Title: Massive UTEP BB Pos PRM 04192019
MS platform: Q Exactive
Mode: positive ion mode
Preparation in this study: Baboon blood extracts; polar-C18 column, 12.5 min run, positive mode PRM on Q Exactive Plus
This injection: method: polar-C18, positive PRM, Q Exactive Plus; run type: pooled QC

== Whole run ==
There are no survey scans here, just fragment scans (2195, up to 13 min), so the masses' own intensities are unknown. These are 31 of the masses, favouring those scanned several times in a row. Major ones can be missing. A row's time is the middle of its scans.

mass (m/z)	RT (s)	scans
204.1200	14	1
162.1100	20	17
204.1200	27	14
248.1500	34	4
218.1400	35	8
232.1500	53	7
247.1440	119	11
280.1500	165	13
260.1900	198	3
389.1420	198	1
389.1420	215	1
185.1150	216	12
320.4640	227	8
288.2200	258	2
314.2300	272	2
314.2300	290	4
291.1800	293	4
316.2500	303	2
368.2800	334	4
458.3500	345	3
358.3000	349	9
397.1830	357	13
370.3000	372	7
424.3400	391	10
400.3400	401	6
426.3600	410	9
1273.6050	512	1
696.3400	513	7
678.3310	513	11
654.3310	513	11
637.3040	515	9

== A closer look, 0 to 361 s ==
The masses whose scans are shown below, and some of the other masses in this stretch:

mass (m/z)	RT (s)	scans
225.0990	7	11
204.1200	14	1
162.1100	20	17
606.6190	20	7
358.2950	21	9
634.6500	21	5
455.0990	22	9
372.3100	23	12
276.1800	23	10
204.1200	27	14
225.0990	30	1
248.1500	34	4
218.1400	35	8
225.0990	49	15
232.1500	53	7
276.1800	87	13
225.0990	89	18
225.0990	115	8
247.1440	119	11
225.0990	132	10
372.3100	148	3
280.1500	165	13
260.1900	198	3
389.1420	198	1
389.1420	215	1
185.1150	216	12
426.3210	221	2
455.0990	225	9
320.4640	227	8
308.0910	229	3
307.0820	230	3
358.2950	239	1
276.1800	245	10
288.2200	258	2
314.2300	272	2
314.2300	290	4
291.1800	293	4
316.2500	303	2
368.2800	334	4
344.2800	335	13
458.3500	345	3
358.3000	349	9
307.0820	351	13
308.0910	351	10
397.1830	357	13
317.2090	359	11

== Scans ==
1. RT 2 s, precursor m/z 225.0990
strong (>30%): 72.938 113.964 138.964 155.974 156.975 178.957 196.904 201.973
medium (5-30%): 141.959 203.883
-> Reads as inorganic or metal-containing ion.

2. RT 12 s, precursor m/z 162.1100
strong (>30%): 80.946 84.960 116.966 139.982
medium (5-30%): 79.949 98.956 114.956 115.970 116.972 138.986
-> Reads as inorganic or metal-containing ion.

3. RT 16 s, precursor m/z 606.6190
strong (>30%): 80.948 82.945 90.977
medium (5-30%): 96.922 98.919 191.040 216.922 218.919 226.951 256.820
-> Reads as inorganic or metal-containing ion.

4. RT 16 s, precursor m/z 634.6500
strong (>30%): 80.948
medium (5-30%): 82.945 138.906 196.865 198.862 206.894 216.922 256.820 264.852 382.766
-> Reads as inorganic or metal-containing ion.

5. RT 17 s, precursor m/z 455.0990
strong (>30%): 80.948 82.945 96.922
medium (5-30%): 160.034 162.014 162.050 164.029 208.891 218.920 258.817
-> Reads as inorganic or metal-containing ion.

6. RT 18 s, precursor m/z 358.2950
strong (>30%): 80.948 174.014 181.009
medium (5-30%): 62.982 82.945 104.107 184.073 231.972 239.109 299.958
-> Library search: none. No formula scored well. Fragments with one fitting formula: 104.107 C5H14NO+. Commonly read as 104.107 (choline), though other structures fit.

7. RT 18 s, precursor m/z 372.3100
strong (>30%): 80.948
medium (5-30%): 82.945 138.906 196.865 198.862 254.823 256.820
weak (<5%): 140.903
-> Ion formula probably C21H42NO4+. This scan alone may not settle the call. Some main peaks are unassigned, so the spectrum may be mixed.

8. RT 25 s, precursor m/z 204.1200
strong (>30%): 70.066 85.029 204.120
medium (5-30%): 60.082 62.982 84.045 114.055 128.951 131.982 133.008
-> Reads as inorganic or metal-containing ion. This scan alone may not settle the call.

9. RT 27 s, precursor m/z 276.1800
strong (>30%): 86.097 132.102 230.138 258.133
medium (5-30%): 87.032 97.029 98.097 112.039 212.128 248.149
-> Reads as inorganic or metal-containing ion. This scan alone may not settle the call.

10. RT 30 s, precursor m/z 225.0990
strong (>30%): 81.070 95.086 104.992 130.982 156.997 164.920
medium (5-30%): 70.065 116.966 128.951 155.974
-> Reads as inorganic or metal-containing ion. This scan alone may not settle the call.

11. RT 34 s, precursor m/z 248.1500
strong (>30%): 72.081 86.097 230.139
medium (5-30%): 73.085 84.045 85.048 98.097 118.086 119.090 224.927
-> Ion formula probably C11H22NO5+. This scan alone may not settle the call.
Peaks: 72.081: C4H10N+; 84.045: C4H6NO+; 86.097: C5H12N+; 98.097: C6H12N+; 118.086: C5H12NO2+; 230.139: C11H20NO4+

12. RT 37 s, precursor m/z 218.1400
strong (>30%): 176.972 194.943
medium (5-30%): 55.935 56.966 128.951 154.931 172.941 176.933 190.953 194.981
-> Ion formula probably C10H20NO4+. This scan alone may not settle the call. Some main peaks are unassigned, so the spectrum may be mixed.

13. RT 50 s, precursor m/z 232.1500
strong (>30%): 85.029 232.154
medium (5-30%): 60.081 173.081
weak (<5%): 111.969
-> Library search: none. No formula scored well. Fragments with one fitting formula: 60.081 C3H10N+.

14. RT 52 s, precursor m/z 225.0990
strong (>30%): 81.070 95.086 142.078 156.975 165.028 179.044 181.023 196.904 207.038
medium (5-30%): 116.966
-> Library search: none. No formula scored well. Fragments with one fitting formula: 95.086 C7H11+, 81.070 C6H9+.

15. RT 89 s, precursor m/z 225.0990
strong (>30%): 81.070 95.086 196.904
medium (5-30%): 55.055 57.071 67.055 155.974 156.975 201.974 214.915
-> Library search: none. No formula scored well. Fragments with one fitting formula: 95.086 C7H11+, 81.070 C6H9+, 67.055 C5H7+, 57.071 C4H9+, 55.055 C4H7+.

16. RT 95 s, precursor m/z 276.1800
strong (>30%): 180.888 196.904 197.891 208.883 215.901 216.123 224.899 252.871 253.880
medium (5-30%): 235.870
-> Reads as inorganic or metal-containing ion. This scan alone may not settle the call.

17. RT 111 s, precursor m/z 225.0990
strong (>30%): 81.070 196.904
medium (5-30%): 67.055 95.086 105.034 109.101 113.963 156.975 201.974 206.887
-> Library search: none. No formula scored well. Fragments with one fitting formula: 109.101 C8H13+, 95.086 C7H11+, 81.070 C6H9+, 67.055 C5H7+.

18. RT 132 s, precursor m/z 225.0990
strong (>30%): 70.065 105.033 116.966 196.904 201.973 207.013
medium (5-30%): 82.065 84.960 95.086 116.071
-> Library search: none. No formula scored well. Fragments with one fitting formula: 116.071 C5H10NO2+, 95.086 C7H11+, 82.065 C5H8N+, 70.065 C4H8N+. Commonly read as 70.065 (proline immonium), though other structures fit.

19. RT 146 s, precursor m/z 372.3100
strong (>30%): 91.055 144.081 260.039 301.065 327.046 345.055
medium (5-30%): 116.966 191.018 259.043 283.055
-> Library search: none. No formula scored well. Fragments with one fitting formula: 91.055 C7H7+. Commonly read as 91.055 (benzyl or tropylium), though other structures fit.

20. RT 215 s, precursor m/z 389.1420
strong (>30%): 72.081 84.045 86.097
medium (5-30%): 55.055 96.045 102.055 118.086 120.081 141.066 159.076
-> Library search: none. No formula scored well. Fragments with one fitting formula: 118.086 C5H12NO2+, 102.055 C4H8NO2+, 86.097 C5H12N+, 84.045 C4H6NO+, 72.081 C4H10N+, 55.055 C4H7+. Commonly read as 86.097 (leucine or isoleucine immonium), 84.045 (glutamate or glutamine fragment), though other structures fit.

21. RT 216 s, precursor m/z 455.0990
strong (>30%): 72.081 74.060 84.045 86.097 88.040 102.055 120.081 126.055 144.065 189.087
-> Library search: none. No formula scored well. Fragments with one fitting formula: 102.055 C4H8NO2+, 88.040 C3H6NO2+, 86.097 C5H12N+, 84.045 C4H6NO+, 74.060 C3H8NO+, 72.081 C4H10N+. Commonly read as 84.045 (glutamate or glutamine fragment), though other structures fit.

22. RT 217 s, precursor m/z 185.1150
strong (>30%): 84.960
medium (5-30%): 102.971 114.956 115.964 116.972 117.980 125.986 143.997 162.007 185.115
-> Reads as inorganic or metal-containing ion. This scan alone may not settle the call.

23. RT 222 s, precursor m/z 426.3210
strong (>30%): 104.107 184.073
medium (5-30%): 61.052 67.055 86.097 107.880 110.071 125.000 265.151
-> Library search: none. No formula scored well. Fragments with one fitting formula: 104.107 C5H14NO+, 86.097 C5H12N+, 67.055 C5H7+. Commonly read as 104.107 (choline), though other structures fit.

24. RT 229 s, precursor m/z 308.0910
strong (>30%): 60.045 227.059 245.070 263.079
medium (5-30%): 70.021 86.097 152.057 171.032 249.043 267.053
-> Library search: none. No formula scored well. Fragments with one fitting formula: 86.097 C5H12N+, 60.045 C2H6NO+.

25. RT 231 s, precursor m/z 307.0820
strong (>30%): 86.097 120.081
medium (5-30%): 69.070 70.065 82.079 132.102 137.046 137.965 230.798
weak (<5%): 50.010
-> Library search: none. No formula scored well. Fragments with one fitting formula: 120.081 C8H10N+, 86.097 C5H12N+, 70.065 C4H8N+, 69.070 C5H9+. Commonly read as 120.081 (phenylalanine immonium), 86.097 (leucine or isoleucine immonium), 70.065 (proline immonium), though other structures fit.

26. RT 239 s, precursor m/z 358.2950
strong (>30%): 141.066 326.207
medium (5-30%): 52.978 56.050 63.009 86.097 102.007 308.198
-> Ion formula probably C20H40NO4+. This scan alone may not settle the call.

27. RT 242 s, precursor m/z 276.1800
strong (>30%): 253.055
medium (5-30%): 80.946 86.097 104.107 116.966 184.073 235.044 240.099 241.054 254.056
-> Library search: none. No formula scored well. Fragments with one fitting formula: 104.107 C5H14NO+, 86.097 C5H12N+.

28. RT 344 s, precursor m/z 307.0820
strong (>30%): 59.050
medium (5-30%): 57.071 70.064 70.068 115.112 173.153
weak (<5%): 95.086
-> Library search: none. Tentative formulas, best first: C15H15O7+ 0.80. Assuming C15H15O7+: assigned product ions: 95.086 C7H11+, 59.050 C3H7O+, 57.071 C4H9+.

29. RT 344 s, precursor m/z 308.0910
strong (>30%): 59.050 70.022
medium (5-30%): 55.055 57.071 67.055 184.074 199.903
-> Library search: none. No formula scored well. Fragments with one fitting formula: 67.055 C5H7+, 59.050 C3H7O+, 57.071 C4H9+, 55.055 C4H7+.

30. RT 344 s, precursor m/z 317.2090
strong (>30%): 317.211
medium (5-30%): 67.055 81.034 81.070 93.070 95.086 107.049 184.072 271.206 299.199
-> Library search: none. Tentative formulas, best first: C20H29O3+ 0.67; C18H30NaO3+ 0.22. Assuming C20H29O3+: assigned product ions: 299.199 C20H27O2+, 271.206 C19H27O+, 107.049 C7H7O+, 95.086 C7H11+, 93.070 C7H9+, 81.070 C6H9+, 81.034 C5H5O+, 67.055 C5H7+. Precursor loses H2O to 299.199, CH2O2 to 271.206.

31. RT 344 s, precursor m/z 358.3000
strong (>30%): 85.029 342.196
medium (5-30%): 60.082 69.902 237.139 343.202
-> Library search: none. No formula scored well. Fragments with one fitting formula: 85.029 C4H5O2+, 60.082 C3H10N+. Commonly read as 85.029 (the acylcarnitine marker), though other structures fit.

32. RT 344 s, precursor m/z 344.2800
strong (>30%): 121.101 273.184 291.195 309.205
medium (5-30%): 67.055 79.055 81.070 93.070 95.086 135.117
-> Ion formula probably C19H38NO4+. This scan alone may not settle the call.
Peaks: 67.055: C5H7+; 79.055: C6H7+; 81.070: C6H9+; 93.070: C7H9+; 95.086: C7H11+; 121.101: C9H13+; 135.117: C10H15+

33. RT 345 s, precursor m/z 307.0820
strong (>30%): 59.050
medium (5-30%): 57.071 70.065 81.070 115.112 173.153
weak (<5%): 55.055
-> Ion formula probably C16H11N4O3+. This spectrum alone may not be enough to confirm it.

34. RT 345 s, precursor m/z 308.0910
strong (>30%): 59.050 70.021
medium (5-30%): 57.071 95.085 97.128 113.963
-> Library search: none. No formula scored well. Fragments with one fitting formula: 59.050 C3H7O+, 57.071 C4H9+.

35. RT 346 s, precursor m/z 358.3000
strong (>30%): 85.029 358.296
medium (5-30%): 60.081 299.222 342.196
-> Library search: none. No formula scored well. Fragments with one fitting formula: 85.029 C4H5O2+, 60.081 C3H10N+. Commonly read as 85.029 (the acylcarnitine marker), though other structures fit.

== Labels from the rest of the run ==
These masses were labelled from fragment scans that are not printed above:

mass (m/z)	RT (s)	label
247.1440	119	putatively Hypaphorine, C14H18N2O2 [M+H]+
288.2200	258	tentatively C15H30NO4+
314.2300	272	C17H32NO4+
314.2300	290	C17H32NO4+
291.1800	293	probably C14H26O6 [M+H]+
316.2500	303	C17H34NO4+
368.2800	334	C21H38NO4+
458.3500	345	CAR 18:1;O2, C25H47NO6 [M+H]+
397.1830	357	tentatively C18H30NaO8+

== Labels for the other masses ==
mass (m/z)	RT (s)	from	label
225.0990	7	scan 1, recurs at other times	probably an inorganic or metal-containing ion (perhaps background, or a peak's tail)
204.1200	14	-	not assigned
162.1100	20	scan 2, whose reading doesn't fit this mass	not assigned
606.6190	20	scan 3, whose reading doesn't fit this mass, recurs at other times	not assigned (perhaps background, or a peak's tail)
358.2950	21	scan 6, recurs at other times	not assigned (perhaps background, or a peak's tail)
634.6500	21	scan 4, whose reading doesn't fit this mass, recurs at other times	not assigned (perhaps background, or a peak's tail)
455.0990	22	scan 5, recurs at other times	probably an inorganic or metal-containing ion (perhaps background, or a peak's tail)
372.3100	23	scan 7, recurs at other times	tentatively C21H42NO4+ (the spectrum may be mixed) (perhaps background, or a peak's tail)
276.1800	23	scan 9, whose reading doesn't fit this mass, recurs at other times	not assigned (perhaps background, or a peak's tail)
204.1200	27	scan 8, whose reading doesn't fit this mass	not assigned
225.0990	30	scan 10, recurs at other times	probably an inorganic or metal-containing ion (perhaps background, or a peak's tail)
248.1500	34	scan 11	tentatively C11H22NO5+
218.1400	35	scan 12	tentatively C10H20NO4+ (the spectrum may be mixed)
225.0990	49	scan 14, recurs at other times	not assigned (perhaps background, or a peak's tail)
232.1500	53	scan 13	not assigned
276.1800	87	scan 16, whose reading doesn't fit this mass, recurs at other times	not assigned (perhaps background, or a peak's tail)
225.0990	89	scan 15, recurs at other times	not assigned (perhaps background, or a peak's tail)
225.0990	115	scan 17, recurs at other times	not assigned (perhaps background, or a peak's tail)
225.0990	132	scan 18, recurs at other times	not assigned (perhaps background, or a peak's tail)
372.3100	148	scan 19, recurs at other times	not assigned (perhaps background, or a peak's tail)
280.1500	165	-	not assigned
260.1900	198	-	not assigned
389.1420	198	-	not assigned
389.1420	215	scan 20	not assigned
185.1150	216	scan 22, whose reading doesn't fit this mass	not assigned
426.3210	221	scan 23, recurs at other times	not assigned (perhaps background, or a peak's tail)
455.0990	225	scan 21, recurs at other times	not assigned (perhaps background, or a peak's tail)
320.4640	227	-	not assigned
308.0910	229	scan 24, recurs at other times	not assigned (perhaps background, or a peak's tail)
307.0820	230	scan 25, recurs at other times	not assigned (perhaps background, or a peak's tail)
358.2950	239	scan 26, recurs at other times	tentatively C20H40NO4+ (perhaps background, or a peak's tail)
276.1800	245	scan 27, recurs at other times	not assigned (perhaps background, or a peak's tail)
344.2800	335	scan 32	tentatively C19H38NO4+
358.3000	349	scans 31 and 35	not assigned
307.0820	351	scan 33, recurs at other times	tentatively C16H11N4O3+ (perhaps background, or a peak's tail)
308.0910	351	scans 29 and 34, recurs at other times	not assigned (perhaps background, or a peak's tail)
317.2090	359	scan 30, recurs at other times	not assigned (perhaps background, or a peak's tail)